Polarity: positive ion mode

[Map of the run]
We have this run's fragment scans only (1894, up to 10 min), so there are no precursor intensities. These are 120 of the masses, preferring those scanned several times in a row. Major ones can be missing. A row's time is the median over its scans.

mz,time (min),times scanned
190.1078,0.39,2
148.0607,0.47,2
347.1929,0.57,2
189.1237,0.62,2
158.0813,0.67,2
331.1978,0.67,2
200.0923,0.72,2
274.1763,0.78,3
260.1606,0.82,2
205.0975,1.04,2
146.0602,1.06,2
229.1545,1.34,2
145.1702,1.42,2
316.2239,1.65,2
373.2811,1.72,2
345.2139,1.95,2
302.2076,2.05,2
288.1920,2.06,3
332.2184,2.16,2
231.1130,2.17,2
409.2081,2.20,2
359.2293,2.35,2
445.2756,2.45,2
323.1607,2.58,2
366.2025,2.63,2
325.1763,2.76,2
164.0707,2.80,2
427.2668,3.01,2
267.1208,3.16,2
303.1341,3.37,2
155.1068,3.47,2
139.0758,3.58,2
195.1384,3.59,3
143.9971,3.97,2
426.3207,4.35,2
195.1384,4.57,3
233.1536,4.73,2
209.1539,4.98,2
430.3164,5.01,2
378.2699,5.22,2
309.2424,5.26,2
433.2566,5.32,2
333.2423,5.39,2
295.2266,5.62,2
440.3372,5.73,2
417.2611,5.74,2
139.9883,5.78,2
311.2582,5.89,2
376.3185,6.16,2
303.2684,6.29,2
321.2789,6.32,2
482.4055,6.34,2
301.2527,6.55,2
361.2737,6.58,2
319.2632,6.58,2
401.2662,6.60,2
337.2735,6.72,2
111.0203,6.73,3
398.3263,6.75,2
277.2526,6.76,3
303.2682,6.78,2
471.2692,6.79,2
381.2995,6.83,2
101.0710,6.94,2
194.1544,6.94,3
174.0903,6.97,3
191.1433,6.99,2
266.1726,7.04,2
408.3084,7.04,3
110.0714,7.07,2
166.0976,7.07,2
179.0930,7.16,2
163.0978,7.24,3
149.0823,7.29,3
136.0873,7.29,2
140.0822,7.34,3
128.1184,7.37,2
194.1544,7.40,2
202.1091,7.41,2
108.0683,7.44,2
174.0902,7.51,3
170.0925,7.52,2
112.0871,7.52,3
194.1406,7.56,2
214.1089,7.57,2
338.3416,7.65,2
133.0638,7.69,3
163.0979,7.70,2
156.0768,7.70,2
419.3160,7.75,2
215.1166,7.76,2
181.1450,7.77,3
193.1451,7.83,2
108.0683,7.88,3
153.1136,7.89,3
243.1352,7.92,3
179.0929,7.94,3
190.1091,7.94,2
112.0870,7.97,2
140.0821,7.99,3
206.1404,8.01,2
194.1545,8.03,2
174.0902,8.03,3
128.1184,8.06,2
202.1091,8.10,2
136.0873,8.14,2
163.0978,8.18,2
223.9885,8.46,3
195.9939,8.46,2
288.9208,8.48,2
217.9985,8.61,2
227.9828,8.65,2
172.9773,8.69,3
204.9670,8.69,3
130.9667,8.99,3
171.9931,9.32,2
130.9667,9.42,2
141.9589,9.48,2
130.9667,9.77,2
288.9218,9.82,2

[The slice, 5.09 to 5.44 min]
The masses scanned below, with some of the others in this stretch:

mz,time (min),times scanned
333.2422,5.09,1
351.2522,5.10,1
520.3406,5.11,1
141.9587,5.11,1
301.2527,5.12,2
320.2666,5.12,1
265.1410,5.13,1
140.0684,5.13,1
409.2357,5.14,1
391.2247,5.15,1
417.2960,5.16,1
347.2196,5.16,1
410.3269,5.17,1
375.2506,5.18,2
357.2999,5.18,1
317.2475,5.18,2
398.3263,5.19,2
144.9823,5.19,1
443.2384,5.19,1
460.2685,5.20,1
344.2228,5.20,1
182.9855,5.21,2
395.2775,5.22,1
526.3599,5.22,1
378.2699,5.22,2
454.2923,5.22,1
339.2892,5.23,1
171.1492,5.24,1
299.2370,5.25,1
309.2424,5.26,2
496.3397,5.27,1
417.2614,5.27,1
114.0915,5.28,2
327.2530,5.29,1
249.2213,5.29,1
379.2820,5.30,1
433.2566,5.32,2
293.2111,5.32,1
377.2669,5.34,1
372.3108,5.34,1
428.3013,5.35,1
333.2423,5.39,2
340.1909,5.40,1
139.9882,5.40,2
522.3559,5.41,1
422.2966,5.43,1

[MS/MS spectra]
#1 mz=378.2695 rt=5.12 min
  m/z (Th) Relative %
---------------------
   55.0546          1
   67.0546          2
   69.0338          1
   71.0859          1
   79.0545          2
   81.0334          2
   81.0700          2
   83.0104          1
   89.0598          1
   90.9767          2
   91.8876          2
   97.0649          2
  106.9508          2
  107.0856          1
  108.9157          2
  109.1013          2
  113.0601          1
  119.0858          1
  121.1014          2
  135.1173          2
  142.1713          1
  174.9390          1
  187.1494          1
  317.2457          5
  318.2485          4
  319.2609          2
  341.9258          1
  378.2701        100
Ion formula probably C21H38NaO4+. The selected precursor is its M+1 isotope peak. Estimated probability 0.50.

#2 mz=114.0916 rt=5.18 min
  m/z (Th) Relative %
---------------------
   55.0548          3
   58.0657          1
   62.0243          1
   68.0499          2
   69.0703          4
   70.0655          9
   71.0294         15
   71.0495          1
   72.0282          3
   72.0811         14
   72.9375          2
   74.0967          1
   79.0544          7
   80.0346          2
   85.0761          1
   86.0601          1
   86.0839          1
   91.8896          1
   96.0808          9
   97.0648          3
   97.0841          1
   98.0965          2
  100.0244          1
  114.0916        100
C6H12NO+; most likely C6H11NO as [M+H]+. No structure assigned. Estimated probability 0.86.
Ranked candidates for C6H11NO [M+H]+:
3-iminohexan-2-one, CCCC(=N)C(C)=O, p=8%
2-Acetylpyrrolidine, CC(=O)C1CCCN1, p=5%
5-iminohexan-2-one, CC(=N)CCC(C)=O, p=3%
not listed, p=84%
Peak assignments:
m/z 114.0916 C6H12NO+ (precursor)
m/z 97.0648 C6H9O+ (loss of NH3)
m/z 96.0808 C6H10N+ (loss of H2O)
m/z 86.0601 C4H8NO+ (loss of C2H4)
m/z 79.0544 C6H7+ (loss of H2O + NH3)
m/z 72.0811 C4H10N+ (loss of C2H2O)
m/z 71.0495 C4H7O+ (loss of C2H5N)
m/z 70.0655 C4H8N+ (loss of C2H4O)
m/z 69.0703 C5H9+ (loss of CH3NO)
m/z 68.0499 C4H6N+ (loss of C2H6O)
m/z 58.0657 C3H8N+ (loss of C3H4O)
m/z 55.0548 C4H7+ (loss of C2H5NO)

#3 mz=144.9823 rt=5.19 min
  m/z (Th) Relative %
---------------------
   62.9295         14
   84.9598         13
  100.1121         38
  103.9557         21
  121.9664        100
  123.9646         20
Likely inorganic or metal-containing ion. Estimated probability 0.80.

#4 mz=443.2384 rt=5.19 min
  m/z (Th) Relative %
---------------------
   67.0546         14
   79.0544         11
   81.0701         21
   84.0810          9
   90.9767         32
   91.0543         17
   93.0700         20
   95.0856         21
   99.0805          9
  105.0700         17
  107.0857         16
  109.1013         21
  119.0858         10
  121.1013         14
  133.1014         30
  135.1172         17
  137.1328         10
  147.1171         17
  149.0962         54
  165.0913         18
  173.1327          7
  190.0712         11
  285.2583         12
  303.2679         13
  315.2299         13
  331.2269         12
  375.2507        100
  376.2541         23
Fragments with one fitting formula: 173.1327 C13H17+, 165.0913 C10H13O2+, 149.0962 C10H13O+, 147.1171 C11H15+, 137.1328 C10H17+, 135.1172 C10H15+, 133.1014 C10H13+, 121.1013 C9H13+, 119.0858 C9H11+, 109.1013 C8H13+, 107.0857 C8H11+, 105.0700 C8H9+, 99.0805 C6H11O+, 95.0856 C7H11+, 93.0700 C7H9+, 91.0543 C7H7+, 84.0810 C5H10N+, 81.0701 C6H9+, 79.0544 C6H7+, 67.0546 C5H7+.

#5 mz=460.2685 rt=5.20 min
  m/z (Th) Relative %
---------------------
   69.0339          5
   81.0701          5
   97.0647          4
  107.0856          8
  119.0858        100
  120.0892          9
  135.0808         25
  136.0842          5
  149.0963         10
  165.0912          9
Ion formula probably C26H38NO6+. Estimated probability 0.72.
Peak assignments:
m/z 165.0912 C10H13O2+
m/z 149.0963 C10H13O+
m/z 135.0808 C9H11O+
m/z 119.0858 C9H11+
m/z 107.0856 C8H11+
m/z 97.0647 C6H9O+
m/z 81.0701 C6H9+
m/z 69.0339 C4H5O+

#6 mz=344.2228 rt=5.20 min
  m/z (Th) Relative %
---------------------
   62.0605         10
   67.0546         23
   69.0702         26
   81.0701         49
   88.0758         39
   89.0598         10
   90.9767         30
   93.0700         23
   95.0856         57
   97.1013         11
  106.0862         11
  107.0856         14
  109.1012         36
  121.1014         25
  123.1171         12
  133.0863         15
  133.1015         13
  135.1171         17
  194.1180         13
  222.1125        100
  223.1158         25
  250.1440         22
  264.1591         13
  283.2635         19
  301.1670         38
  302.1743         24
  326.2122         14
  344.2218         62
Ion formula probably C21H30NO3+. Estimated probability 0.57.
Peak assignments:
m/z 344.2218 C21H30NO3+ (precursor)
m/z 326.2122 C21H28NO2+ (loss of H2O)
m/z 301.1670 C18H23NO3+•
m/z 264.1591 C15H22NO3+ (loss of C6H8)
m/z 250.1440 C14H20NO3+ (loss of C7H10)
m/z 222.1125 C12H16NO3+ (loss of C9H14)
m/z 194.1180 C11H16NO2+ (loss of C10H14O)
m/z 135.1171 C10H15+
m/z 133.1015 C10H13+
m/z 123.1171 C9H15+
m/z 121.1014 C9H13+
m/z 109.1012 C8H13+
m/z 107.0856 C8H11+
m/z 106.0862 C4H12NO2+
m/z 97.1013 C7H13+
m/z 95.0856 C7H11+
m/z 93.0700 C7H9+
m/z 88.0758 C4H10NO+
m/z 81.0701 C6H9+
m/z 69.0702 C5H9+
m/z 67.0546 C5H7+
m/z 62.0605 C2H8NO+

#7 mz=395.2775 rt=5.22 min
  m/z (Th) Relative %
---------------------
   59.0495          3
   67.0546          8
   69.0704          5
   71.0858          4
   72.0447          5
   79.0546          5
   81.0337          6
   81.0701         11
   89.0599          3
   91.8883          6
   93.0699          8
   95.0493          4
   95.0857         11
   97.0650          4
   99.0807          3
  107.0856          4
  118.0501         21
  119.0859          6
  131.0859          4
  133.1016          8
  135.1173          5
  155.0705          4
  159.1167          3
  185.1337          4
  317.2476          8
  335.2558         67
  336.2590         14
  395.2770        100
Precursor loses C2H4O2 to 335.2558. Fragments with one fitting formula: 159.1167 C12H15+, 155.0705 C8H11O3+, 135.1173 C10H15+, 133.1016 C10H13+, 131.0859 C10H11+, 119.0859 C9H11+, 118.0501 C4H8NO3+, 107.0856 C8H11+, 99.0807 C6H11O+, 97.0650 C6H9O+, 95.0857 C7H11+, 95.0493 C6H7O+, 93.0699 C7H9+, 81.0701 C6H9+, 81.0337 C5H5O+, 79.0546 C6H7+, 72.0447 C3H6NO+, 71.0858 C5H11+, 69.0704 C5H9+, 67.0546 C5H7+.

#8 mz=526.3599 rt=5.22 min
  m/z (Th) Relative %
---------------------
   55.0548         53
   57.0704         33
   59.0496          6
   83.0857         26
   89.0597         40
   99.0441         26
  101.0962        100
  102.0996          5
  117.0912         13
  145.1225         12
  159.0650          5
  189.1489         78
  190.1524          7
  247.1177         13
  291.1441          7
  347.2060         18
[M+NH4]+ of C25H48O10; a weak lead is bis[2-[2-(2-butoxyethoxy)ethoxy]ethyl] pentanedioate, CCCCOCCOCCOCCOC(=O)CCCC(=O)OCCOCCOCCOCCCC or something close to it. Estimated probability 0.50.
Ranked candidates for C25H48O10 [M+NH4]+:
bis[2-[2-(2-butoxyethoxy)ethoxy]ethyl] pentanedioate, CCCCOCCOCCOCCOC(=O)CCCC(=O)OCCOCCOCCOCCCC, p=34%
CCCCOCCOCCOCCOC(=O)CCC(CCOCCOCCOCCCC)C(=O)O, p=3%
not listed, p=63%
Peak assignments:
m/z 247.1177 C11H19O6+
m/z 189.1489 C10H21O3+
m/z 159.0650 C7H11O4+
m/z 145.1225 C8H17O2+
m/z 117.0912 C6H13O2+
m/z 101.0962 C6H13O+
m/z 99.0441 C5H7O2+
m/z 89.0597 C4H9O2+
m/z 83.0857 C6H11+
m/z 59.0496 C3H7O+
m/z 57.0704 C4H9+
m/z 55.0548 C4H7+

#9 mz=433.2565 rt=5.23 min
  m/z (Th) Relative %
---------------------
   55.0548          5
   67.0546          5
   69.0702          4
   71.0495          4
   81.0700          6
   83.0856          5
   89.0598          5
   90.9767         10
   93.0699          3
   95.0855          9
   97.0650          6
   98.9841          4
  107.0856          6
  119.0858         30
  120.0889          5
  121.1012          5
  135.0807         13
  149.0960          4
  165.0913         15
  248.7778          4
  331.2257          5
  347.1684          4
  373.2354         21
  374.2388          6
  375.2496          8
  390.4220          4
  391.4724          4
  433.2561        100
Ion formula probably C23H38NaO6+. Estimated probability 0.81.
Peak assignments:
m/z 433.2561 C23H38NaO6+ (precursor)
m/z 373.2354 C21H34NaO4+ (loss of C2H4O2)
m/z 331.2257 C19H32NaO3+ (loss of C4H6O3)
m/z 165.0913 C10H13O2+
m/z 149.0960 C10H13O+
m/z 135.0807 C9H11O+
m/z 121.1012 C9H13+
m/z 119.0858 C9H11+
m/z 107.0856 C8H11+
m/z 97.0650 C6H9O+
m/z 95.0855 C7H11+
m/z 93.0699 C7H9+
m/z 83.0856 C6H11+
m/z 81.0700 C6H9+
m/z 71.0495 C4H7O+
m/z 69.0702 C5H9+
m/z 67.0546 C5H7+
m/z 55.0548 C4H7+

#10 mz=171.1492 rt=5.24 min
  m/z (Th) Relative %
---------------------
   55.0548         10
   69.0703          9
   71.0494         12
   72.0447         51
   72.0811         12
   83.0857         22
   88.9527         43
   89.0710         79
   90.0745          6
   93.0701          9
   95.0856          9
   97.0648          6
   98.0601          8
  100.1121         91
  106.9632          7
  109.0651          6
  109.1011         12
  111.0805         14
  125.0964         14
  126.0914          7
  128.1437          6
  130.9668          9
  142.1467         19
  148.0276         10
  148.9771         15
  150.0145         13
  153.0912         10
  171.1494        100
C9H19N2O+; most likely C9H18N2O as [M+H]+. No structure assigned. Estimated probability 0.81.
Peak assignments:
m/z 171.1494 C9H19N2O+ (precursor)
m/z 128.1437 C8H18N+ (loss of HNCO)
m/z 126.0914 C7H12NO+ (loss of C2H7N)
m/z 125.0964 C8H13O+ (loss of CH6N2)
m/z 111.0805 C7H11O+ (loss of C2H8N2)
m/z 109.1011 C8H13+ (loss of CH6N2O)
m/z 100.1121 C6H14N+ (loss of C3H5NO)
m/z 98.0601 C5H8NO+ (loss of C4H11N)
m/z 97.0648 C6H9O+ (loss of C3H10N2)
m/z 95.0856 C7H11+ (loss of C2H8N2O)
m/z 93.0701 C7H9+
m/z 89.0710 C3H9N2O+ (loss of C6H10)
m/z 83.0857 C6H11+ (loss of C3H8N2O)
m/z 72.0811 C4H10N+ (loss of C5H9NO)
m/z 72.0447 C3H6NO+ (loss of C6H13N)
m/z 71.0494 C4H7O+ (loss of C5H12N2)
m/z 69.0703 C5H9+ (loss of C4H10N2O)
m/z 55.0548 C4H7+ (loss of C5H12N2O)

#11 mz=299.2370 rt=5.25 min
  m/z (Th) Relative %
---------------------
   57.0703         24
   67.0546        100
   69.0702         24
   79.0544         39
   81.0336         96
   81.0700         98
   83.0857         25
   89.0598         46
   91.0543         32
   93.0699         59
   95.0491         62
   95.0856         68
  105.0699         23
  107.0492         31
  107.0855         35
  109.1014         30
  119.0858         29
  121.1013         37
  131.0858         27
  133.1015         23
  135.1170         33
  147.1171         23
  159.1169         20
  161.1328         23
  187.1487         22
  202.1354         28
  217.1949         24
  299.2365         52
Composition C21H31O+; not identified further. Estimated probability 0.99.
Peak assignments:
m/z 299.2365 C21H31O+ (precursor)
m/z 217.1949 C16H25+ (loss of C5H6O)
m/z 202.1354 C14H18O+•
m/z 187.1487 C14H19+ (loss of C7H12O)
m/z 161.1328 C12H17+ (loss of C9H14O)
m/z 159.1169 C12H15+ (loss of C9H16O)
m/z 147.1171 C11H15+ (loss of C10H16O)
m/z 135.1170 C10H15+ (loss of C11H16O)
m/z 133.1015 C10H13+ (loss of C11H18O)
m/z 131.0858 C10H11+ (loss of C11H20O)
m/z 121.1013 C9H13+ (loss of C12H18O)
m/z 119.0858 C9H11+ (loss of C12H20O)
m/z 109.1014 C8H13+ (loss of C13H18O)
m/z 107.0855 C8H11+ (loss of C13H20O)
m/z 107.0492 C7H7O+ (loss of C14H24)
m/z 105.0699 C8H9+ (loss of C13H22O)
m/z 95.0856 C7H11+
m/z 95.0491 C6H7O+
m/z 93.0699 C7H9+
m/z 91.0543 C7H7+
m/z 83.0857 C6H11+
m/z 81.0700 C6H9+
m/z 81.0336 C5H5O+
m/z 79.0544 C6H7+
m/z 69.0702 C5H9+
m/z 67.0546 C5H7+
m/z 57.0703 C4H9+

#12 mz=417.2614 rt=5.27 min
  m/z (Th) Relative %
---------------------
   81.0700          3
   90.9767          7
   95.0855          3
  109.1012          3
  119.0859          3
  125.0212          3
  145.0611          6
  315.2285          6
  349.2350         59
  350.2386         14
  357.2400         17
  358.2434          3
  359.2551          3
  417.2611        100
C23H38NaO5+; most likely C23H38O5 as [M+Na]+. No structure assigned. Estimated probability 0.85.
Peak assignments:
m/z 417.2611 C23H38NaO5+ (precursor)
m/z 359.2551 C21H36NaO3+ (loss of C2H2O2)
m/z 357.2400 C21H34NaO3+ (loss of C2H4O2)
m/z 349.2350 C19H34NaO4+ (loss of C4H4O)
m/z 125.0212 C4H6NaO3+
m/z 119.0859 C9H11+
m/z 109.1012 C8H13+
m/z 95.0855 C7H11+
m/z 81.0700 C6H9+

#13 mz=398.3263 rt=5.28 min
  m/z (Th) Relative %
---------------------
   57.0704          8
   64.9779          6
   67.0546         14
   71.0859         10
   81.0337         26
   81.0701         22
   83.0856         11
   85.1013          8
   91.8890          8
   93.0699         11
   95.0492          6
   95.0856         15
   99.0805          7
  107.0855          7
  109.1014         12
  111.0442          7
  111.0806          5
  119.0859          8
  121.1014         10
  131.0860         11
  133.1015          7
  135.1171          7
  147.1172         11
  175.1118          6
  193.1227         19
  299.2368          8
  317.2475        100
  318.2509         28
Ion formula probably C23H44NO4+. Estimated probability 0.64.
Peak assignments:
m/z 317.2475 C21H33O2+
m/z 299.2368 C21H31O+
m/z 193.1227 C12H17O2+
m/z 175.1118 C12H15O+
m/z 147.1172 C11H15+
m/z 135.1171 C10H15+
m/z 133.1015 C10H13+
m/z 131.0860 C10H11+
m/z 121.1014 C9H13+
m/z 119.0859 C9H11+
m/z 111.0806 C7H11O+
m/z 111.0442 C6H7O2+
m/z 109.1014 C8H13+
m/z 107.0855 C8H11+
m/z 99.0805 C6H11O+
m/z 95.0856 C7H11+
m/z 95.0492 C6H7O+
m/z 93.0699 C7H9+
m/z 85.1013 C6H13+
m/z 83.0856 C6H11+
m/z 81.0701 C6H9+
m/z 81.0337 C5H5O+
m/z 71.0859 C5H11+
m/z 67.0546 C5H7+
m/z 57.0704 C4H9+

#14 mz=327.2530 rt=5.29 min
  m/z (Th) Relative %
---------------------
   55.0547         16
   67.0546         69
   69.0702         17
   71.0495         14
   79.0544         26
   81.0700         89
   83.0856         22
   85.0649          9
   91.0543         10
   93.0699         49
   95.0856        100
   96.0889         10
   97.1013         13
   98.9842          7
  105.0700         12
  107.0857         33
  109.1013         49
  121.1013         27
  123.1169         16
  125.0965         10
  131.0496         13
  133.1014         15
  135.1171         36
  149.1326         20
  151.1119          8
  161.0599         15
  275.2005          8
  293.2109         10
C19H35O4+; most likely C19H34O4 as [M+H]+. No structure assigned. Estimated probability 0.81.
Peak assignments:
m/z 293.2109 C18H29O3+
m/z 275.2005 C18H27O2+
m/z 151.1119 C10H15O+ (loss of C9H20O3)
m/z 149.1326 C11H17+ (loss of C8H18O4)
m/z 135.1171 C10H15+ (loss of C9H20O4)
m/z 133.1014 C10H13+
m/z 131.0496 C9H7O+
m/z 125.0965 C8H13O+
m/z 123.1169 C9H15+
m/z 121.1013 C9H13+
m/z 109.1013 C8H13+
m/z 107.0857 C8H11+
m/z 105.0700 C8H9+
m/z 97.1013 C7H13+
m/z 95.0856 C7H11+
m/z 93.0699 C7H9+
m/z 91.0543 C7H7+
m/z 85.0649 C5H9O+
m/z 83.0856 C6H11+
m/z 81.0700 C6H9+
m/z 79.0544 C6H7+
m/z 71.0495 C4H7O+
m/z 69.0702 C5H9+
m/z 67.0546 C5H7+
m/z 55.0547 C4H7+

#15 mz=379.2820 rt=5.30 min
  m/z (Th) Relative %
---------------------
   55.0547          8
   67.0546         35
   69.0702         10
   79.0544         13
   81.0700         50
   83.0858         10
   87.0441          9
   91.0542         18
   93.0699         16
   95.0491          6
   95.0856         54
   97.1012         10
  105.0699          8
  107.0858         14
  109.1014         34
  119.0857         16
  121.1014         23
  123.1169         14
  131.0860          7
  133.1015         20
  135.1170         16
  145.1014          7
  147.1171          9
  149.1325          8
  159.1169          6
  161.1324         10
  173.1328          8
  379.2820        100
Fragments with one fitting formula: 173.1328 C13H17+, 161.1324 C12H17+, 159.1169 C12H15+, 149.1325 C11H17+, 147.1171 C11H15+, 145.1014 C11H13+, 135.1170 C10H15+, 133.1015 C10H13+, 131.0860 C10H11+, 123.1169 C9H15+, 121.1014 C9H13+, 119.0857 C9H11+, 109.1014 C8H13+, 107.0858 C8H11+, 105.0699 C8H9+, 97.1012 C7H13+, 95.0856 C7H11+, 95.0491 C6H7O+, 93.0699 C7H9+, 91.0542 C7H7+, 87.0441 C4H7O2+, 83.0858 C6H11+, 81.0700 C6H9+, 79.0544 C6H7+, 69.0702 C5H9+, 67.0546 C5H7+, 55.0547 C4H7+. Formula candidates: C21H40NaO4+ 0.14. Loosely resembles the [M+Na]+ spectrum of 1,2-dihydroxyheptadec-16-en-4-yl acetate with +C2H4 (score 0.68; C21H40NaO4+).

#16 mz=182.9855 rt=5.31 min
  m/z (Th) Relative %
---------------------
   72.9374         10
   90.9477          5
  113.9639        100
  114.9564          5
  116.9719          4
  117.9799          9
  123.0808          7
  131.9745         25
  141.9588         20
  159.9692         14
Likely inorganic or metal-containing ion. Estimated probability 0.80.

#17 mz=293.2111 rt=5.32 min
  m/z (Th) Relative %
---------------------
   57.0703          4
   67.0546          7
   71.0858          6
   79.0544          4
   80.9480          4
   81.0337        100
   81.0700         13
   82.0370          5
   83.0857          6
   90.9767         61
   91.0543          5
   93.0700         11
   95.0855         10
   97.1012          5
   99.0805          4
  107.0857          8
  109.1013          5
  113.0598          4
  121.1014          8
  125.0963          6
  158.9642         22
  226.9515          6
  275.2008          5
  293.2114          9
Composition C18H29O3+; not identified further. Estimated probability 0.99.
Peak assignments:
m/z 293.2114 C18H29O3+ (precursor)
m/z 275.2008 C18H27O2+ (loss of H2O)
m/z 125.0963 C8H13O+ (loss of C10H16O2)
m/z 121.1014 C9H13+ (loss of C9H16O3)
m/z 113.0598 C6H9O2+ (loss of C12H20O)
m/z 109.1013 C8H13+ (loss of C10H16O3)
m/z 107.0857 C8H11+ (loss of C10H18O3)
m/z 99.0805 C6H11O+ (loss of C12H18O2)
m/z 97.1012 C7H13+ (loss of C11H16O3)
m/z 95.0855 C7H11+ (loss of C11H18O3)
m/z 93.0700 C7H9+
m/z 91.0543 C7H7+
m/z 83.0857 C6H11+
m/z 81.0700 C6H9+
m/z 81.0337 C5H5O+
m/z 79.0544 C6H7+
m/z 71.0858 C5H11+
m/z 67.0546 C5H7+
m/z 57.0703 C4H9+

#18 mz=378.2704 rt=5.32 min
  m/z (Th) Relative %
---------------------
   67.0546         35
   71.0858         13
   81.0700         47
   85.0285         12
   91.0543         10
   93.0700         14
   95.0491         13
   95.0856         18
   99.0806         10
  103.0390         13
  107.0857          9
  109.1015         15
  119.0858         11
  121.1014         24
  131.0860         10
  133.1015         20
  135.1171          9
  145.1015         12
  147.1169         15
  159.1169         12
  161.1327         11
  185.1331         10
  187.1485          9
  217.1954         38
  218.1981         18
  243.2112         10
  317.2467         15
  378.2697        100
Fragments with one fitting formula: 161.1327 C12H17+, 159.1169 C12H15+, 147.1169 C11H15+, 145.1015 C11H13+, 135.1171 C10H15+, 133.1015 C10H13+, 131.0860 C10H11+, 121.1014 C9H13+, 119.0858 C9H11+, 109.1015 C8H13+, 107.0857 C8H11+, 103.0390 C4H7O3+, 99.0806 C6H11O+, 95.0856 C7H11+, 95.0491 C6H7O+, 93.0700 C7H9+, 91.0543 C7H7+, 85.0285 C4H5O2+, 81.0700 C6H9+, 71.0858 C5H11+, 67.0546 C5H7+.

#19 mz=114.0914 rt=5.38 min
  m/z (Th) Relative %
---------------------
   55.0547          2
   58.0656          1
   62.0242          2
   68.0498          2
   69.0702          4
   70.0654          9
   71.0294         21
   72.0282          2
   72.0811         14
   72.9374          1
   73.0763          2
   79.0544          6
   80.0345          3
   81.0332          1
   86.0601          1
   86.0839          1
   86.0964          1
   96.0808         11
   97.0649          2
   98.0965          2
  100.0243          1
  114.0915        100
C6H12NO+; most likely C6H11NO as [M+H]+. No structure assigned. Estimated probability 0.73.
Peak assignments:
m/z 114.0915 C6H12NO+ (precursor)
m/z 97.0649 C6H9O+ (loss of NH3)
m/z 96.0808 C6H10N+ (loss of H2O)
m/z 86.0964 C5H12N+ (loss of CO)
m/z 86.0601 C4H8NO+ (loss of C2H4)
m/z 79.0544 C6H7+ (loss of H2O + NH3)
m/z 72.0811 C4H10N+ (loss of C2H2O)
m/z 70.0654 C4H8N+ (loss of C2H4O)
m/z 69.0702 C5H9+ (loss of CH3NO)
m/z 68.0498 C4H6N+ (loss of C2H6O)
m/z 58.0656 C3H8N+ (loss of C3H4O)
m/z 55.0547 C4H7+ (loss of C2H5NO)

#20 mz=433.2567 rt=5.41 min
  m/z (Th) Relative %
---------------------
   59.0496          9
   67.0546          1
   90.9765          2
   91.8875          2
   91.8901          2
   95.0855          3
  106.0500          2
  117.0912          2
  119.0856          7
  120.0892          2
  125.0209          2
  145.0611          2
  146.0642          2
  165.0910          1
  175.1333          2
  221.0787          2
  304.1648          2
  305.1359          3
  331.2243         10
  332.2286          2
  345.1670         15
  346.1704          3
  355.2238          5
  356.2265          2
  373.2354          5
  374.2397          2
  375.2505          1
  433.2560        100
C23H38NaO6+; most likely C23H38O6 as [M+Na]+. No structure assigned. Estimated probability 0.92.
Peak assignments:
m/z 433.2560 C23H38NaO6+ (precursor)
m/z 375.2505 C21H36NaO4+ (loss of C2H2O2)
m/z 373.2354 C21H34NaO4+ (loss of C2H4O2)
m/z 355.2238 C21H32NaO3+ (loss of C2H6O3)
m/z 345.1670 C18H26NaO5+ (loss of C5H12O)
m/z 331.2243 C19H32NaO3+ (loss of C4H6O3)
m/z 305.1359 C15H22NaO5+ (loss of C8H16O)
m/z 304.1648 C16H25NaO4+•
m/z 221.0787 C10H14NaO4+
m/z 175.1333 C9H19O3+
m/z 165.0910 C10H13O2+
m/z 125.0209 C4H6NaO3+
m/z 119.0856 C9H11+
m/z 117.0912 C6H13O2+
m/z 95.0855 C7H11+
m/z 67.0546 C5H7+
m/z 59.0496 C3H7O+

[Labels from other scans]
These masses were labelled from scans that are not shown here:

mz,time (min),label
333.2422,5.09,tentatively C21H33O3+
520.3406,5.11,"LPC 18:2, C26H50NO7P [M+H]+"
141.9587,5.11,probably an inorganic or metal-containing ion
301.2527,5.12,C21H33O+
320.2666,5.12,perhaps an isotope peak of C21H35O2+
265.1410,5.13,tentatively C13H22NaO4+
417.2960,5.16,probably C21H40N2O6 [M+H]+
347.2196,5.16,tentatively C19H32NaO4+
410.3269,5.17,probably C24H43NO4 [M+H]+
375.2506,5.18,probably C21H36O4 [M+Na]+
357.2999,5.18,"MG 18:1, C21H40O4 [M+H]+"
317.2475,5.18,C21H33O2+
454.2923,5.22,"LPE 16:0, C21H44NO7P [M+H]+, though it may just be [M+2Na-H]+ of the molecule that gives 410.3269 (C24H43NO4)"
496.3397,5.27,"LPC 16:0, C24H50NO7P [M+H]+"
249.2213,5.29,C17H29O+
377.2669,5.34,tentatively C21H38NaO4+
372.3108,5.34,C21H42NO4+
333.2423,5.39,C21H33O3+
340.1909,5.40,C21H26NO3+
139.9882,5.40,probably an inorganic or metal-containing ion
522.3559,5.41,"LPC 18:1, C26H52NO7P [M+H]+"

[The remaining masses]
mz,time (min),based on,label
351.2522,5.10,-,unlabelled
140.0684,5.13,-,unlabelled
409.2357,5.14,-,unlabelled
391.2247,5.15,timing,probably [M+K]+ of the molecule that gives 375.2506 (C21H36O4)
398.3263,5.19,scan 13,tentatively C23H44NO4+
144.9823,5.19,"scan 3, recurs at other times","probably an inorganic or metal-containing ion (perhaps background, or a peak's tail)"
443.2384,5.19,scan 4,unlabelled
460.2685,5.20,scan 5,tentatively C26H38NO6+
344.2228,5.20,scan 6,tentatively C21H30NO3+
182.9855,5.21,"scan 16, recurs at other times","probably an inorganic or metal-containing ion (perhaps background, or a peak's tail)"
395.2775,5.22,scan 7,unlabelled
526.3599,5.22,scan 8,"tentatively bis[2-[2-(2-butoxyethoxy)ethoxy]ethyl] pentanedioate or an isomer, C25H48O10 [M+NH4]+, usually a lab contaminant"
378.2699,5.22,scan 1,perhaps an isotope peak of C21H38NaO4+
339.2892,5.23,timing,probably [M+H-H2O]+ of the molecule that gives 357.2999 (MG 18:1)
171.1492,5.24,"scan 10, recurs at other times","probably C9H18N2O [M+H]+ (perhaps background, or a peak's tail)"
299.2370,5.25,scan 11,C21H31O+
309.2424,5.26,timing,probably [M+H-H2O]+ of the molecule that gives 327.2530 (C19H34O4)
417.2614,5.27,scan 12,probably C23H38O5 [M+Na]+
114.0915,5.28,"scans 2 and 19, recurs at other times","probably C6H11NO [M+H]+ (perhaps background, or a peak's tail)"
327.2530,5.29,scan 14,probably C19H34O4 [M+H]+
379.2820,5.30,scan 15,unlabelled
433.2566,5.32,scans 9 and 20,probably C23H38O6 [M+Na]+
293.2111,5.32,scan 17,C18H29O3+
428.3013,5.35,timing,probably [M+NH4]+ of the molecule that gives 433.2566 (C23H38O6)
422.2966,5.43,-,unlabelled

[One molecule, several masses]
- At 5.18 min, 2 masses probably come from one molecule, C21H36O4: 375.2506 [M+Na]+ and 391.2247 [M+K]+.
- At 5.18 min, 2 masses probably come from one molecule, MG 18:1 (C21H40O4): 357.2999 [M+H]+ and 339.2892 [M+H-H2O]+.
- At 5.29 min, 2 masses probably come from one molecule, C19H34O4: 327.2530 [M+H]+ and 309.2424 [M+H-H2O]+.
- At 5.32 min, 2 masses probably come from one molecule, C23H38O6: 433.2566 [M+Na]+ and 428.3013 [M+NH4]+.